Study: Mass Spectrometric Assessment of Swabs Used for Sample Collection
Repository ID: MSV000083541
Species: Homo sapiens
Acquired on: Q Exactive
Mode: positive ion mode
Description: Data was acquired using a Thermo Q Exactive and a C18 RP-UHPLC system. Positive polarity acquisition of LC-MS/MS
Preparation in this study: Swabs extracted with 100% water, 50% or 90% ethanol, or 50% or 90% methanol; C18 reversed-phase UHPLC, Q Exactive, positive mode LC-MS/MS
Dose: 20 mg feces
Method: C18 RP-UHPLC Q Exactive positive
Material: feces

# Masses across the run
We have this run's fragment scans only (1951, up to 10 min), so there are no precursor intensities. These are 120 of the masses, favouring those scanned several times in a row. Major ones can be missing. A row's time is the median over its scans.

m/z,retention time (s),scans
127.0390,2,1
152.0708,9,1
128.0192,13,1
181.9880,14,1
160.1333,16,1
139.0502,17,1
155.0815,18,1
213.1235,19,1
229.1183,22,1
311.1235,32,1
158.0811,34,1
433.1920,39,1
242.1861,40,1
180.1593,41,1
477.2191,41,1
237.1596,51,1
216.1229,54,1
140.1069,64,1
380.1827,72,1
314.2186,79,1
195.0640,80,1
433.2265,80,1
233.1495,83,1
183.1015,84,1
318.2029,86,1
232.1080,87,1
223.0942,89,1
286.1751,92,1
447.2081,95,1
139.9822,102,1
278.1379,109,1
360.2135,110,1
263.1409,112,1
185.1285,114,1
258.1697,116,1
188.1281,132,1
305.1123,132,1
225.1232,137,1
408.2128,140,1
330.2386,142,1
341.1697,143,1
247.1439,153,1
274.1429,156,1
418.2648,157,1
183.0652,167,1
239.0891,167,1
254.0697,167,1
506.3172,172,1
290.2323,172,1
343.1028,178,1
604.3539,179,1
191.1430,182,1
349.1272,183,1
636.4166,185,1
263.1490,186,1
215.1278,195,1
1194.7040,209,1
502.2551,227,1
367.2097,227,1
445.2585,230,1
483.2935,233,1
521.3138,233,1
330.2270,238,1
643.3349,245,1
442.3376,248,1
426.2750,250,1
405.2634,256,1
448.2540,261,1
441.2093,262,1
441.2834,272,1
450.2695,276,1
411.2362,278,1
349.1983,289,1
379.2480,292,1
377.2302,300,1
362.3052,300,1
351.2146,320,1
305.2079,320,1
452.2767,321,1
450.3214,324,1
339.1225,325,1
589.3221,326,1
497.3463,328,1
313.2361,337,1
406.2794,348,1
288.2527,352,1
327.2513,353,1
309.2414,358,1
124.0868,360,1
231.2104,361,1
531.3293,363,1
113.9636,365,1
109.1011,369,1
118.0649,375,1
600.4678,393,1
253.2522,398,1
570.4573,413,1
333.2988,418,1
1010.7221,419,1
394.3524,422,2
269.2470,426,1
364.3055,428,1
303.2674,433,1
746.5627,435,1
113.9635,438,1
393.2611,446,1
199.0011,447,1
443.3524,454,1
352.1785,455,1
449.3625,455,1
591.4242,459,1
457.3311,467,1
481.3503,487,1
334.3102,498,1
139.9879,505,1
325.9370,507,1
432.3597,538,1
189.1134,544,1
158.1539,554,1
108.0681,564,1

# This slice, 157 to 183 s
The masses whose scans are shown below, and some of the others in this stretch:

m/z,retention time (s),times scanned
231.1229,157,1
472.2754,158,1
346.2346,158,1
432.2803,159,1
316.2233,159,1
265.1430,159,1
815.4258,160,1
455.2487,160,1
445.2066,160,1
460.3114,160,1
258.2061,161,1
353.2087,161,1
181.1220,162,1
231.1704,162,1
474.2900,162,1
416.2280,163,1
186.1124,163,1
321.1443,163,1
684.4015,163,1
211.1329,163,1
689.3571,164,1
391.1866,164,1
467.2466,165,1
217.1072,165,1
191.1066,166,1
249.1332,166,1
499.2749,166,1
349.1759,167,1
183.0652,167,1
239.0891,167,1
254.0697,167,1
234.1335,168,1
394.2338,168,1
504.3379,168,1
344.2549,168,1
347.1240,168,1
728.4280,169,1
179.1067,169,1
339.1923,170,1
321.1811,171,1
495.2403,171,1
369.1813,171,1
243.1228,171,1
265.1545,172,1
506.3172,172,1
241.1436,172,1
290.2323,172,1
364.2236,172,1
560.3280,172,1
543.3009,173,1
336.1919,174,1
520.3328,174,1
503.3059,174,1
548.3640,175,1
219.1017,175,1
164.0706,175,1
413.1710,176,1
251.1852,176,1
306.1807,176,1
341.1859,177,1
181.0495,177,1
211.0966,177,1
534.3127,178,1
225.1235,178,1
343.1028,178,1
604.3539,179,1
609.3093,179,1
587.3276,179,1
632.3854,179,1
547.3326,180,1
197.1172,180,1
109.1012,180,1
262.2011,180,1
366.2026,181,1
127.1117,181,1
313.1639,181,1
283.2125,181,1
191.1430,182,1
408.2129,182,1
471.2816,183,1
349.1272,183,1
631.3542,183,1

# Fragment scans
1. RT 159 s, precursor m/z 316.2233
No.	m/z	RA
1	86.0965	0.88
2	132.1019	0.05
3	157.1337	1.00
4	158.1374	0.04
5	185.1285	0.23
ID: Likely formula C15H29N3O4 ([M+H]+, ion C15H30N3O4+).
Possible structures for C15H29N3O4 [M+H]+ (probability): Ala-Ile-Ile, CCC(C)C(NC(=O)C(NC(=O)C(C)N)C(C)CC)C(=O)O: 0.08; Ala-Ile-Leu, CCC(C)C(NC(=O)C(C)N)C(=O)NC(CC(C)C)C(=O)O: 0.06; Ala-Leu-Ile, CCC(C)C(NC(=O)C(CC(C)C)NC(=O)C(C)N)C(=O)O: 0.05; Ala-Leu-Leu, CC(C)CC(NC(=O)C(CC(C)C)NC(=O)C(C)N)C(=O)O: 0.03; none of these: 0.78
Peak formulas, by exact mass: 185.1285: C9H17N2O2+; 157.1337: C8H17N2O+; 132.1019: C6H14NO2+; 86.0965: C5H12N+

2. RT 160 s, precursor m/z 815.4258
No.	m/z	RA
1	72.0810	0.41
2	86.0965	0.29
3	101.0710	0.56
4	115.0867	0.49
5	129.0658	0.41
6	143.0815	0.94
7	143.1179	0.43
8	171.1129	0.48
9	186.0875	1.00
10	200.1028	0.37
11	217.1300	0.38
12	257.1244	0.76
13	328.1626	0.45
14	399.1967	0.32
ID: By mass alone: 143.0815 C6H11N2O2+, 129.0658 C5H9N2O2+, 115.0867 C5H11N2O+, 101.0710 C4H9N2O+, 86.0965 C5H12N+, 72.0810 C4H10N+. No confident formula. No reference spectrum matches.

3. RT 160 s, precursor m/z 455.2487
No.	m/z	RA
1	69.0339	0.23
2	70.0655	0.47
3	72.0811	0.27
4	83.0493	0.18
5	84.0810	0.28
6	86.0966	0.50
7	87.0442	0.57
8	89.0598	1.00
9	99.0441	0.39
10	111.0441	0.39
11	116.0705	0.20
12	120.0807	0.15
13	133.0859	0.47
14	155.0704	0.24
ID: By mass alone: 155.0704 C8H11O3+, 120.0807 C8H10N+, 116.0705 C5H10NO2+, 89.0598 C4H9O2+, 87.0442 C4H7O2+, 86.0966 C5H12N+, 84.0810 C5H10N+, 83.0493 C5H7O+, 72.0811 C4H10N+, 70.0655 C4H8N+, 69.0339 C4H5O+. No confident formula. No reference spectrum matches.

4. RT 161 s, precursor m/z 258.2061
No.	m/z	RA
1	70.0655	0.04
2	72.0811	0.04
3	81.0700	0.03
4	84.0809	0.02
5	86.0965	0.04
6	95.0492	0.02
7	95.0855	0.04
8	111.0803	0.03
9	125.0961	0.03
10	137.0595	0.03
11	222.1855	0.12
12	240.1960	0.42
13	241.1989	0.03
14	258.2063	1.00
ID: Likely formula C14H27NO3 ([M+H]+, ion C14H28NO3+).
Possible structures for C14H27NO3 [M+H]+ (probability): CC1NC(CCCCCCCC(=O)O)CCC1O: 0.14; none of these: 0.86
Peak formulas, by exact mass: 258.2063: precursor; 240.1960: C14H26NO2+ loss of H2O; 222.1855: C14H24NO+ loss of 2 H2O; 137.0595: C8H9O2+; 125.0961: C8H13O+; 111.0803: C7H11O+; 95.0855: C7H11+; 95.0492: C6H7O+; 86.0965: C5H12N+; 84.0809: C5H10N+; 81.0700: C6H9+; 72.0811: C4H10N+; 70.0655: C4H8N+

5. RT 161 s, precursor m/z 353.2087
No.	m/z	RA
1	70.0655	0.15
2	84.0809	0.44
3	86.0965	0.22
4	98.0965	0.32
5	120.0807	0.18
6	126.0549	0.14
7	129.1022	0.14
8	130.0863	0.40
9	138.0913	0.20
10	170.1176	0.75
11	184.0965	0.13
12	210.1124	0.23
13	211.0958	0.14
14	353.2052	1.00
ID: Candidate ion formulas, none certain: C18H29N2O5+, score 0.56. If right, neutral C18H28N2O5, [M+H]+. Under C18H29N2O5+: fragments: 211.0958 C11H15O4+, 210.1124 C11H16NO3+, 184.0965 C9H14NO3+, 170.1176 C9H16NO2+, 138.0913 C8H12NO+, 130.0863 C6H12NO2+, 129.1022 C6H13N2O+, 126.0549 C6H8NO2+, 120.0807 C8H10N+, 98.0965 C6H12N+, 86.0965 C5H12N+, 84.0809 C5H10N+, 70.0655 C4H8N+. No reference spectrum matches.

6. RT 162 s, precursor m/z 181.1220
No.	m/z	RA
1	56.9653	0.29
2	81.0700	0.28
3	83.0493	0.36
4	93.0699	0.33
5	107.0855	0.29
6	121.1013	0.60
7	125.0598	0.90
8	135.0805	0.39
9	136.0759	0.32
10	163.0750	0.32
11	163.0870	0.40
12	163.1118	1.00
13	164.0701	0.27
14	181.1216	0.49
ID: Likely formula C11H16O2 ([M+H]+, ion C11H17O2+).
Peak formulas, by exact mass: 181.1216: precursor; 163.1118: C11H15O+ loss of H2O; 135.0805: C9H11O+ loss of C2H6O; 125.0598: C7H9O2+ loss of C4H8; 121.1013: C9H13+ loss of C2H4O2; 107.0855: C8H11+ loss of C3H6O2; 93.0699: C7H9+ loss of C4H8O2; 83.0493: C5H7O+ loss of C6H10O; 81.0700: C6H9+

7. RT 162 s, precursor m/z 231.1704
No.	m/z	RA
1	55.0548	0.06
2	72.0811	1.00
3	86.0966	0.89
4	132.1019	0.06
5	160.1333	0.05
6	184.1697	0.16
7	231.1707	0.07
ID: C11H22N2O3, [M+H]+: ValylIsoleucine or an isomer (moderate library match). CCC(C)C(NC(=O)C(N)C(C)C)C(=O)O.
Peak formulas, by exact mass: 231.1707: precursor; 132.1019: C6H14NO2+ loss of C5H9NO; 86.0966: C5H12N+; 72.0811: C4H10N+; 55.0548: C4H7+

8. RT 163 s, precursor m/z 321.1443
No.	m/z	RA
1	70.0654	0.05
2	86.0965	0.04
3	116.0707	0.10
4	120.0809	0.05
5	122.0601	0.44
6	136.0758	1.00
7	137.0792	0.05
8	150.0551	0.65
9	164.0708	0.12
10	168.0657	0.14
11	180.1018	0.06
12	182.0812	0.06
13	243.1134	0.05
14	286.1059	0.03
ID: Tentative composition C16H21N2O5+. The call may need more than this one scan.
Peak formulas, by exact mass: 243.1134: C14H15N2O2+ loss of C2H6O3; 182.0812: C9H12NO3+; 180.1018: C10H14NO2+; 168.0657: C8H10NO3+; 164.0708: C9H10NO2+; 150.0551: C8H8NO2+; 136.0758: C8H10NO+; 122.0601: C7H8NO+; 120.0809: C8H10N+; 116.0707: C5H10NO2+; 70.0654: C4H8N+

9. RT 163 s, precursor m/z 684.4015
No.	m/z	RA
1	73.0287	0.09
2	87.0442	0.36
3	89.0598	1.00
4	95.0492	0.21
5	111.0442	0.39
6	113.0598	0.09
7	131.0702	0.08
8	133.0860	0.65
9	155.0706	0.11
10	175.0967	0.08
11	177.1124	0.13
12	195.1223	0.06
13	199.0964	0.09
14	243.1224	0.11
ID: By mass alone: 155.0706 C8H11O3+, 89.0598 C4H9O2+, 87.0442 C4H7O2+, 73.0287 C3H5O2+. No confident formula. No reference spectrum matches.

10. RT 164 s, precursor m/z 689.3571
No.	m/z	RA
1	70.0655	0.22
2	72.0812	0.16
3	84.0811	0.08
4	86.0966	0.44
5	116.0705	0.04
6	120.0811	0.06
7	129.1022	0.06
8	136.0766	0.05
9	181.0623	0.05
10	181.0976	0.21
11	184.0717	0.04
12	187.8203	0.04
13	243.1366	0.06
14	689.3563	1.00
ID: By mass alone: 136.0766 C8H10NO+, 120.0811 C8H10N+, 116.0705 C5H10NO2+, 86.0966 C5H12N+, 84.0811 C5H10N+, 72.0812 C4H10N+, 70.0655 C4H8N+. No confident formula. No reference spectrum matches.

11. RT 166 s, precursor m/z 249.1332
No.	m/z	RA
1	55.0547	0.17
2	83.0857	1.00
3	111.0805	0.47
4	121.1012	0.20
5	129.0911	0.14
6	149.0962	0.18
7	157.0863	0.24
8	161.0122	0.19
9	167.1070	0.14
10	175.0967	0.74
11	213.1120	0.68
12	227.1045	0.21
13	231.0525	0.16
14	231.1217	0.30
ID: A weak lead: MG 8:1;O2, C11H20O6, [M+H]+.
Peak formulas, by exact mass: 231.1217: C11H19O5+ loss of H2O; 213.1120: C11H17O4+ loss of 2 H2O; 175.0967: C8H15O4+ loss of C3H6O2; 167.1070: C10H15O2+; 157.0863: C8H13O3+ loss of C3H8O3; 149.0962: C10H13O+; 129.0911: C7H13O2+; 121.1012: C9H13+; 111.0805: C7H11O+; 83.0857: C6H11+; 55.0547: C4H7+

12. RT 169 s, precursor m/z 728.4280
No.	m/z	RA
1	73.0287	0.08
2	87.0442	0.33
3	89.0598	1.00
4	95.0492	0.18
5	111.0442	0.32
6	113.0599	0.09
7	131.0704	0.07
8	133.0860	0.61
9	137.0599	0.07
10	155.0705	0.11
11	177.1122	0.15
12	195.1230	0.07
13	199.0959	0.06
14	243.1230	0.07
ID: By mass alone: 155.0705 C8H11O3+, 131.0704 C6H11O3+, 113.0599 C6H9O2+, 111.0442 C6H7O2+, 89.0598 C4H9O2+, 87.0442 C4H7O2+, 73.0287 C3H5O2+. No confident formula. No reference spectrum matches.

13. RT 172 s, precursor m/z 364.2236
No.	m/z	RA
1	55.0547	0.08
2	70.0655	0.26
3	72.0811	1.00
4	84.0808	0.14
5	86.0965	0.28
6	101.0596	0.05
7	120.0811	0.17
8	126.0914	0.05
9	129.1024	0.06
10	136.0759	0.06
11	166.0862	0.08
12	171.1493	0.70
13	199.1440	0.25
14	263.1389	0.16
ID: Likely Val-Val-Phe, CC(C)C(N)C(=O)NC(C(=O)NC(Cc1ccccc1)C(=O)O)C(C)C or a close isomer (C19H29N3O4, [M+H]+).
Peak formulas, by exact mass: 263.1389: C14H19N2O3+; 199.1440: C10H19N2O2+; 171.1493: C9H19N2O+; 166.0862: C9H12NO2+; 136.0759: C8H10NO+; 129.1024: C6H13N2O+; 126.0914: C7H12NO+; 120.0811: C8H10N+; 101.0596: C5H9O2+; 86.0965: C5H12N+; 84.0808: C5H10N+; 72.0811: C4H10N+; 70.0655: C4H8N+; 55.0547: C4H7+

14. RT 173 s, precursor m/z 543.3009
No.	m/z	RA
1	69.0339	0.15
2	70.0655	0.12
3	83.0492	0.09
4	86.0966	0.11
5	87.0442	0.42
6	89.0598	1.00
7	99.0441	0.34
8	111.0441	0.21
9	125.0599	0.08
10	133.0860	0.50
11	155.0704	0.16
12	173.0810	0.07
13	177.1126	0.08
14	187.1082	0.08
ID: By mass alone: 155.0704 C8H11O3+, 125.0599 C7H9O2+, 89.0598 C4H9O2+, 87.0442 C4H7O2+, 86.0966 C5H12N+, 70.0655 C4H8N+, 69.0339 C4H5O+. No confident formula. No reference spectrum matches.

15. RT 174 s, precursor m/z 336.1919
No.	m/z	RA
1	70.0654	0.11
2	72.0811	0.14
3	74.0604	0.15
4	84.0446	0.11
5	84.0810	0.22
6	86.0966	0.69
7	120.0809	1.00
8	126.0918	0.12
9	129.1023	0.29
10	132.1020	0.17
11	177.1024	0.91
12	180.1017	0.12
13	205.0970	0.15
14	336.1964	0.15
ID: Likely formula C17H25N3O4 ([M+H]+, ion C17H26N3O4+).
Possible structures for C17H25N3O4 [M+H]+ (probability): Gly-Phe-Leu, CC(C)CC(NC(=O)C(Cc1ccccc1)NC(=O)CN)C(=O)O: 0.19; Gly-Phe-Ile, CCC(C)C(NC(=O)C(Cc1ccccc1)NC(=O)CN)C(=O)O: 0.09; none of these: 0.72
Peak formulas, by exact mass: 205.0970: C11H13N2O2+; 180.1017: C10H14NO2+; 177.1024: C10H13N2O+; 132.1020: C6H14NO2+; 129.1023: C6H13N2O+; 126.0918: C7H12NO+; 120.0809: C8H10N+; 86.0966: C5H12N+; 84.0810: C5H10N+; 84.0446: C4H6NO+; 74.0604: C3H8NO+; 72.0811: C4H10N+; 70.0654: C4H8N+

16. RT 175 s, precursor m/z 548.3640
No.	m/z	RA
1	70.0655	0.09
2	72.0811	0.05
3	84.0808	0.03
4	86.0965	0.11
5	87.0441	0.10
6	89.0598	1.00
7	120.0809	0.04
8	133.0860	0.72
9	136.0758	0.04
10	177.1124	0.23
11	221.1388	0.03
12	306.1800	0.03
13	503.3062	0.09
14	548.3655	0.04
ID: Tentative composition C24H54NO12+.
Peak formulas, by exact mass: 548.3655: precursor; 503.3062: C22H47O12+ loss of C2H7N; 177.1124: C8H17O4+; 133.0860: C6H13O3+; 89.0598: C4H9O2+; 87.0441: C4H7O2+; 86.0965: C5H12N+; 72.0811: C4H10N+; 70.0655: C4H8N+

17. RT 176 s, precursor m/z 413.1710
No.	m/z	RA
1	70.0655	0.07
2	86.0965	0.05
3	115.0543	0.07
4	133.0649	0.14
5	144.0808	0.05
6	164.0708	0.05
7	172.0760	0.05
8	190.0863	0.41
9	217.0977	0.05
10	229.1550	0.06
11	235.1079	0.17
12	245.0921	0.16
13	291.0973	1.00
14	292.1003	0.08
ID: Likely formula C22H24N2O6 ([M+H]+, ion C22H25N2O6+).
Possible structures for C22H24N2O6 [M+H]+ (probability): O=C(O)CN1C(=O)C(NC(CC(O)c2ccccc2)C(=O)O)CCc2ccccc21 (in silico): 0.21; none of these: 0.79
Peak formulas, by exact mass: 291.0973: C14H15N2O5+; 245.0921: C13H13N2O3+; 235.1079: C12H15N2O3+; 217.0977: C12H13N2O2+; 190.0863: C11H12NO2+; 172.0760: C11H10NO+; 164.0708: C9H10NO2+; 144.0808: C10H10N+; 133.0649: C9H9O+; 115.0543: C9H7+; 86.0965: C5H12N+; 70.0655: C4H8N+

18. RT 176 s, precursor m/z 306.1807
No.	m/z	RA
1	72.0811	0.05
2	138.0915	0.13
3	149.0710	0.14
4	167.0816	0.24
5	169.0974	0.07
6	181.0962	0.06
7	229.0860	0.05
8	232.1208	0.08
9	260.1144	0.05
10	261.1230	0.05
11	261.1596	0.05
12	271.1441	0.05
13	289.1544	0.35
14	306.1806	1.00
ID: Tentative composition C16H24N3O3+.
Peak formulas, by exact mass: 306.1806: precursor; 289.1544: C16H21N2O3+ loss of NH3; 271.1441: C16H19N2O2+ loss of H2O + NH3; 261.1596: C15H21N2O2+ loss of CH3NO; 261.1230: C14H17N2O3+ loss of C2H7N; 260.1144: C14H16N2O3+•; 232.1208: C13H16N2O2+•; 181.0962: C9H13N2O2+; 169.0974: C8H13N2O2+; 167.0816: C8H11N2O2+; 149.0710: C8H9N2O+; 138.0915: C8H12NO+; 72.0811: C4H10N+

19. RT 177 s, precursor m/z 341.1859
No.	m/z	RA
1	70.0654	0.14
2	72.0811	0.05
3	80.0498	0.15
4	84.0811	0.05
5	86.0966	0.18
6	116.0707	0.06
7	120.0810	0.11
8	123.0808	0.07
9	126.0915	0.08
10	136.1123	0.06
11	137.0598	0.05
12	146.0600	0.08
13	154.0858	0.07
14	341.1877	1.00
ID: Candidate ion formulas, none certain: C20H25N2O3+, score 0.72. If right, neutral C20H24N2O3, [M+H]+. Under C20H25N2O3+: fragments: 154.0858 C8H12NO2+, 146.0600 C9H8NO+, 137.0598 C8H9O2+, 136.1123 C9H14N+, 126.0915 C7H12NO+, 123.0808 C8H11O+, 120.0810 C8H10N+, 116.0707 C5H10NO2+, 86.0966 C5H12N+, 84.0811 C5H10N+, 80.0498 C5H6N+, 72.0811 C4H10N+, 70.0654 C4H8N+. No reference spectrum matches.

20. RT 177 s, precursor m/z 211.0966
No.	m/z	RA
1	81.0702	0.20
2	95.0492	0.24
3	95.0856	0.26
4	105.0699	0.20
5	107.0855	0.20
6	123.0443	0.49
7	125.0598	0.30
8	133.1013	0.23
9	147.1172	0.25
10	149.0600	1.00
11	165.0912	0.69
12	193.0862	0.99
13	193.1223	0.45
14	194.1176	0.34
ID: Likely formula C11H14O4 ([M+H]+, ion C11H15O4+).
Possible structures for C11H14O4 [M+H]+ (probability): O=C(O)CCCCc1cc(O)cc(O)c1: 0.27; 5-34DiHydroxyPhenylValeric acid, O=C(O)CCCCc1ccc(O)c(O)c1: 0.13; none of these: 0.60
Peak formulas, by exact mass: 193.0862: C11H13O3+ loss of H2O; 165.0912: C10H13O2+ loss of CH2O2; 149.0600: C9H9O2+ loss of C2H6O2; 133.1013: C10H13+ loss of CH2O4; 125.0598: C7H9O2+ loss of C4H6O2; 123.0443: C7H7O2+ loss of C4H8O2; 107.0855: C8H11+; 105.0699: C8H9+; 95.0856: C7H11+; 95.0492: C6H7O+; 81.0702: C6H9+

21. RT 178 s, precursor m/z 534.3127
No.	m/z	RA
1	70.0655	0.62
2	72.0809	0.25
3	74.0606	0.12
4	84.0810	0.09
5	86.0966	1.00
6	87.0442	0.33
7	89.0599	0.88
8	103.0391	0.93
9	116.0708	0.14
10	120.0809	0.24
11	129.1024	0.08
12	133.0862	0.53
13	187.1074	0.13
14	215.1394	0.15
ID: Tentative composition C22H48NO13+.
Peak formulas, by exact mass: 133.0862: C6H13O3+; 103.0391: C4H7O3+; 89.0599: C4H9O2+; 87.0442: C4H7O2+

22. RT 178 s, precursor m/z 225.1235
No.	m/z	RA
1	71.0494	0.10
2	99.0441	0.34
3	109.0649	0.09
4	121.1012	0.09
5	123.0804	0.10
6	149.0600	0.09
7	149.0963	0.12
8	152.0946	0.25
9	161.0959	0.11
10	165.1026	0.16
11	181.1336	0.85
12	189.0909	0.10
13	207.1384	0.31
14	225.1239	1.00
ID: Likely formula C11H16N2O3 ([M+H]+, ion C11H17N2O3+).
Possible structures for C11H16N2O3 [M+H]+ (probability): Butalbital, C=CCC1(CC(C)C)C(=O)NC(=O)NC1=O: 0.07; Talbutal, C=CCC1(C(C)CC)C(=O)NC(=O)NC1=O: 0.03; none of these: 0.90
Peak formulas, by exact mass: 225.1239: precursor; 181.1336: C10H17N2O+ loss of CO2; 165.1026: C9H13N2O+ loss of C2H4O2; 152.0946: C8H12N2O+•; 149.0963: C10H13O+ loss of CH4N2O2; 149.0600: C9H9O2+ loss of C2H8N2O; 123.0804: C8H11O+; 121.1012: C9H13+; 109.0649: C7H9O+; 99.0441: C5H7O2+; 71.0494: C4H7O+

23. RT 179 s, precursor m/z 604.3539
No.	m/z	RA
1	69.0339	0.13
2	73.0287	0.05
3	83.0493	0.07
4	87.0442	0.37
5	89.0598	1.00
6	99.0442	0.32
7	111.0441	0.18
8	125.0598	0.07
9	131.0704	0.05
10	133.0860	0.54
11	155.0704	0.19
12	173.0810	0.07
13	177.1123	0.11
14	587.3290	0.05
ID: Likely formula C26H50O14 ([M+NH4]+, ion C26H54NO14+).
Peak formulas, by exact mass: 587.3290: C26H51O14+ loss of NH3; 177.1123: C8H17O4+; 173.0810: C8H13O4+; 155.0704: C8H11O3+; 133.0860: C6H13O3+; 131.0704: C6H11O3+; 125.0598: C7H9O2+; 111.0441: C6H7O2+; 99.0442: C5H7O2+; 89.0598: C4H9O2+; 87.0442: C4H7O2+; 83.0493: C5H7O+; 73.0287: C3H5O2+; 69.0339: C4H5O+

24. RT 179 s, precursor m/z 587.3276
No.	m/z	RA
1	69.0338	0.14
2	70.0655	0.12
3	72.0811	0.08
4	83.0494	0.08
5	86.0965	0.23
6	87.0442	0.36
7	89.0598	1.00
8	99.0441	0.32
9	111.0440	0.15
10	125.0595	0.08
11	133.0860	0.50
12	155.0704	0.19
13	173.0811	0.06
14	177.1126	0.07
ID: Comes out with scan 23, and the two masses fit one molecule, C26H50O14, as [M+NH4]+ there and [M+H]+ here. From this scan alone: By mass alone: 155.0704 C8H11O3+, 89.0598 C4H9O2+, 87.0442 C4H7O2+, 86.0965 C5H12N+, 83.0494 C5H7O+, 72.0811 C4H10N+, 70.0655 C4H8N+, 69.0338 C4H5O+. No confident formula. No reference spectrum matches.

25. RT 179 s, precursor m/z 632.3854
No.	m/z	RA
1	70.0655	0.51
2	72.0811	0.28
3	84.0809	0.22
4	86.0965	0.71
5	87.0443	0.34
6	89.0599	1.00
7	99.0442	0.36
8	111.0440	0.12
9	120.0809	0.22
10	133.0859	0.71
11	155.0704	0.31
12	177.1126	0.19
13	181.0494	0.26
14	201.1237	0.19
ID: Tentative composition C28H58NO14+. The call may need more than this one scan.
Peak formulas, by exact mass: 181.0494: C9H9O4+; 177.1126: C8H17O4+; 155.0704: C8H11O3+; 133.0859: C6H13O3+; 111.0440: C6H7O2+; 99.0442: C5H7O2+; 89.0599: C4H9O2+; 87.0443: C4H7O2+

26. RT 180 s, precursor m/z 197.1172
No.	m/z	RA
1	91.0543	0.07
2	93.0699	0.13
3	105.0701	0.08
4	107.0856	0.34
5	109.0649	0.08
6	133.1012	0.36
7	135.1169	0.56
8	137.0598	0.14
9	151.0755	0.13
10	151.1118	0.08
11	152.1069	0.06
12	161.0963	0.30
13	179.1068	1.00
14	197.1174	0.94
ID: Level 2: Loliolide | C11H16O3 | [M+H]+ | CC1(C)CC(O)CC2(C)OC(=O)C=C12.
Peak formulas, by exact mass: 197.1174: precursor; 179.1068: C11H15O2+ loss of H2O; 161.0963: C11H13O+ loss of 2 H2O; 151.1118: C10H15O+ loss of CH2O2; 151.0755: C9H11O2+ loss of C2H6O; 137.0598: C8H9O2+ loss of C3H8O; 135.1169: C10H15+ loss of CH2O3; 133.1012: C10H13+ loss of CH2O2 + H2O; 109.0649: C7H9O+ loss of C4H8O2; 107.0856: C8H11+ loss of C3H6O3; 105.0701: C8H9+ loss of C3H8O3; 93.0699: C7H9+; 91.0543: C7H7+

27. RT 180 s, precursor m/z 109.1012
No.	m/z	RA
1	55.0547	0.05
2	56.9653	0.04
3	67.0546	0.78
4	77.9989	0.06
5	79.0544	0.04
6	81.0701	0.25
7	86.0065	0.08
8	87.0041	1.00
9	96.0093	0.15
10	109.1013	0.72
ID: The ion is C8H13+. Possibly formed in the source.

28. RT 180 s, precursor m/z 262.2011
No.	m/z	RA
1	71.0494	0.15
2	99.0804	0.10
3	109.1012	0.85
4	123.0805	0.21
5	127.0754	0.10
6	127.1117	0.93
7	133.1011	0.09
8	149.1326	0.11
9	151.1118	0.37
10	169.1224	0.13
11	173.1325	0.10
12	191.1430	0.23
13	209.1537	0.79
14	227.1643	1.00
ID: Likely formula C13H24O4 ([M+NH4]+, ion C13H28NO4+).
Possible structures for C13H24O4 [M+NH4]+ (probability): CC(=O)CCC(O)C1(C)CCC(C(C)(C)O)O1: 0.11; none of these: 0.89
Peak formulas, by exact mass: 227.1643: C13H23O3+ loss of H2O + NH3; 209.1537: C13H21O2+ loss of 2 H2O + NH3; 191.1430: C13H19O+; 173.1325: C13H17+; 169.1224: C10H17O2+; 151.1118: C10H15O+; 149.1326: C11H17+; 133.1011: C10H13+; 127.1117: C8H15O+; 127.0754: C7H11O2+; 123.0805: C8H11O+; 109.1012: C8H13+; 99.0804: C6H11O+; 71.0494: C4H7O+

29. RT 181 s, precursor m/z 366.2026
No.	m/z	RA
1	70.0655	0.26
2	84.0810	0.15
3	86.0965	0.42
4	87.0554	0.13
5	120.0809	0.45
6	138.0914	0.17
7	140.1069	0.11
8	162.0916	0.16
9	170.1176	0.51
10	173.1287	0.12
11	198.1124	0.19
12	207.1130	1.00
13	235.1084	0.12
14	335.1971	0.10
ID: Tentatively Ser-Phe-Ile, CCC(C)C(NC(=O)C(Cc1ccccc1)NC(=O)C(N)CO)C(=O)O or a related isomer (C18H27N3O5, [M+H]+).
Possible structures for C18H27N3O5 [M+H]+ (probability): Ser-Phe-Ile, CCC(C)C(NC(=O)C(Cc1ccccc1)NC(=O)C(N)CO)C(=O)O: 0.16; Ser-Phe-Leu, CC(C)CC(NC(=O)C(Cc1ccccc1)NC(=O)C(N)CO)C(=O)O: 0.10; none of these: 0.74
Peak formulas, by exact mass: 235.1084: C12H15N2O3+; 207.1130: C11H15N2O2+; 198.1124: C10H16NO3+; 173.1287: C8H17N2O2+; 170.1176: C9H16NO2+; 162.0916: C10H12NO+; 140.1069: C8H14NO+; 138.0914: C8H12NO+; 120.0809: C8H10N+; 87.0554: C3H7N2O+; 86.0965: C5H12N+; 84.0810: C5H10N+; 70.0655: C4H8N+

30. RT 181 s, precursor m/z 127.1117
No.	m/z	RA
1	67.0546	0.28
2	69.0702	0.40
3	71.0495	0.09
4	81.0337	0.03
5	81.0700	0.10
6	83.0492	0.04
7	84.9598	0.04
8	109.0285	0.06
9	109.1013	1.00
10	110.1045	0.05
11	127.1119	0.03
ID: The ion is C8H15O+.
Peak formulas, by exact mass: 127.1119: precursor; 109.1013: C8H13+ loss of H2O; 83.0492: C5H7O+ loss of C3H8; 81.0700: C6H9+ loss of C2H6O; 71.0495: C4H7O+ loss of C4H8; 69.0702: C5H9+ loss of C3H6O; 67.0546: C5H7+ loss of C3H8O

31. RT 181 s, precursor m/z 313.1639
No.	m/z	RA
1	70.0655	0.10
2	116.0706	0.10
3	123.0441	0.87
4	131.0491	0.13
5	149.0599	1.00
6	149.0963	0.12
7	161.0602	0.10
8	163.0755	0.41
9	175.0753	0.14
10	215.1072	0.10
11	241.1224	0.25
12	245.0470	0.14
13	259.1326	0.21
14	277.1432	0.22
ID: Neutral losses: 2 H2O to 277.1432, 3 H2O to 259.1326. By mass alone: 149.0963 C10H13O+, 116.0706 C5H10NO2+, 70.0655 C4H8N+. No confident formula. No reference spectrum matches.

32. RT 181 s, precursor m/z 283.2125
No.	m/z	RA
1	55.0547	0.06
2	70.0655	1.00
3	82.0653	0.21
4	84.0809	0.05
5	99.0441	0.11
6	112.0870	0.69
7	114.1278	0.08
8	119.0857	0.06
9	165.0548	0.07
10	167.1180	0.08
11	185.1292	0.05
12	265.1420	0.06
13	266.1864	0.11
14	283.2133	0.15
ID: Level 4: C14H26N4O2 | [M+H]+.
Peak formulas, by exact mass: 283.2133: precursor; 266.1864: C14H24N3O2+ loss of NH3; 185.1292: C9H17N2O2+ loss of C5H10N2; 167.1180: C9H15N2O+; 119.0857: C9H11+; 114.1278: C7H16N+; 112.0870: C5H10N3+; 99.0441: C5H7O2+; 84.0809: C5H10N+; 82.0653: C5H8N+; 70.0655: C4H8N+; 55.0547: C4H7+

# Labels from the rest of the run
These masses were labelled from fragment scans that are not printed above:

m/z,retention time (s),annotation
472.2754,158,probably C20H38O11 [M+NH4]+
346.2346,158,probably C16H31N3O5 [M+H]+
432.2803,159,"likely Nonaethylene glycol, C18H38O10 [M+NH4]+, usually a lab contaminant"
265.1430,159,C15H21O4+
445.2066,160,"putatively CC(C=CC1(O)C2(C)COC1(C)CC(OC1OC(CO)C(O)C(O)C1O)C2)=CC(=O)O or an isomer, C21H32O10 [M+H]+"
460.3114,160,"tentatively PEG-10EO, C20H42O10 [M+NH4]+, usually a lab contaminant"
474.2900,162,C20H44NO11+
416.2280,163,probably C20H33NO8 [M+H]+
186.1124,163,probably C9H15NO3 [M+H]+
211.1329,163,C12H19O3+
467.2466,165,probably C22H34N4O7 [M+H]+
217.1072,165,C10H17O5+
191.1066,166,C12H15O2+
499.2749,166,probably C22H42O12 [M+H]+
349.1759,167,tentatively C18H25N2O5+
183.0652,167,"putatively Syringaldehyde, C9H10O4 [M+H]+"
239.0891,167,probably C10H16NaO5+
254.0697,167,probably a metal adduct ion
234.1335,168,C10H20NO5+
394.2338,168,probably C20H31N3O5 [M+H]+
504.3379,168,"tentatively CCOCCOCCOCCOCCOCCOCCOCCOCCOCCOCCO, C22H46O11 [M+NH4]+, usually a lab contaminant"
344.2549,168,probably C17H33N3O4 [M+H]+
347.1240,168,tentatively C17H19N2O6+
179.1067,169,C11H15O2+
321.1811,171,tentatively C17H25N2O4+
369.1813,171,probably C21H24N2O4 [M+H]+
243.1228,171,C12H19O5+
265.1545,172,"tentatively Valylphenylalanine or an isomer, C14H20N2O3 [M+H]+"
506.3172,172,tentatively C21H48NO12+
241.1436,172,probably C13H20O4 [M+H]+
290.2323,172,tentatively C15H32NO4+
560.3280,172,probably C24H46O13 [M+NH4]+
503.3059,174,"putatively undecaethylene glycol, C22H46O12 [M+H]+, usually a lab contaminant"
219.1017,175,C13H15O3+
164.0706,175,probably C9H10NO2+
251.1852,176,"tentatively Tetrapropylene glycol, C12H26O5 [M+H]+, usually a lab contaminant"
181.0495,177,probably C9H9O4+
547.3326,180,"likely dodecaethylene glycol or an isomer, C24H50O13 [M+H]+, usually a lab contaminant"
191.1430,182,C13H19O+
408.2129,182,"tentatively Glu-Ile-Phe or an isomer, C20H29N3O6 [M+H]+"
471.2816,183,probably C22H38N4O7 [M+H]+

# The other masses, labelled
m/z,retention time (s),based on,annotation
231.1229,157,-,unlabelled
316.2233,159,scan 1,probably C15H29N3O4 [M+H]+
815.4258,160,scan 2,unlabelled
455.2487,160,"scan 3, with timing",probably [M+H]+ of the molecule that gives 472.2754 (C20H38O11)
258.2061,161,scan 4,probably C14H27NO3 [M+H]+
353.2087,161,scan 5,unlabelled
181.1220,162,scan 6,probably C11H16O2 [M+H]+
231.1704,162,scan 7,"tentatively ValylIsoleucine or an isomer, C11H22N2O3 [M+H]+"
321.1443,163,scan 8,tentatively C16H21N2O5+
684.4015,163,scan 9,unlabelled
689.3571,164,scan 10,unlabelled
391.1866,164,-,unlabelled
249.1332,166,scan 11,"tentatively MG 8:1;O2, C11H20O6 [M+H]+"
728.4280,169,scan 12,unlabelled
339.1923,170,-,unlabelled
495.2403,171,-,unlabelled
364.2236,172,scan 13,"likely Val-Val-Phe or an isomer, C19H29N3O4 [M+H]+"
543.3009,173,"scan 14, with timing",probably [M+H]+ of the molecule that gives 560.3280 (C24H46O13)
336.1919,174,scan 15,probably C17H25N3O4 [M+H]+
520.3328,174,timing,"probably [M+NH4]+ of the molecule that gives 503.3059 (putatively undecaethylene glycol), usually a lab contaminant"
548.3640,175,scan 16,"tentatively C24H54NO12+, in a PEG-type series, so probably a contaminant"
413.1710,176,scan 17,probably C22H24N2O6 [M+H]+
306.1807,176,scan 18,tentatively C16H24N3O3+
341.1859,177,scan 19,unlabelled
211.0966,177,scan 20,probably C11H14O4 [M+H]+
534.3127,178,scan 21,tentatively C22H48NO13+
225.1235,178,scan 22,probably C11H16N2O3 [M+H]+
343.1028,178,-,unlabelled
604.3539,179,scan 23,probably C26H50O14 [M+NH4]+
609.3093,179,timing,probably [M+Na]+ of the molecule that gives 604.3539 (C26H50O14)
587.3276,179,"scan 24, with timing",probably [M+H]+ of the molecule that gives 604.3539 (C26H50O14)
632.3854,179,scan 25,tentatively C28H58NO14+
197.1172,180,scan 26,"putatively Loliolide, C11H16O3 [M+H]+"
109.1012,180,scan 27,probably C8H13+
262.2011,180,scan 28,probably C13H24O4 [M+NH4]+
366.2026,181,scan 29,"tentatively Ser-Phe-Ile or an isomer, C18H27N3O5 [M+H]+"
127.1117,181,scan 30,C8H15O+
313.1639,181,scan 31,unlabelled
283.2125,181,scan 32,probably C14H26N4O2 [M+H]+
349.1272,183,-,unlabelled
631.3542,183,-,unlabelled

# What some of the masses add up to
- At 158 s, 2 masses probably come from one molecule, C20H38O11: 472.2754 [M+NH4]+ and 455.2487 [M+H]+.
- At 172 s, 2 masses probably come from one molecule, C24H46O13: 560.3280 [M+NH4]+ and 543.3009 [M+H]+.
- At 174 s, 2 masses probably come from one molecule, putatively undecaethylene glycol (C22H46O12), usually a lab contaminant: 503.3059 [M+H]+ and 520.3328 [M+NH4]+.
- At 179 s, 3 masses probably come from one molecule, C26H50O14: 604.3539 [M+NH4]+, 587.3276 [M+H]+ and 609.3093 [M+Na]+.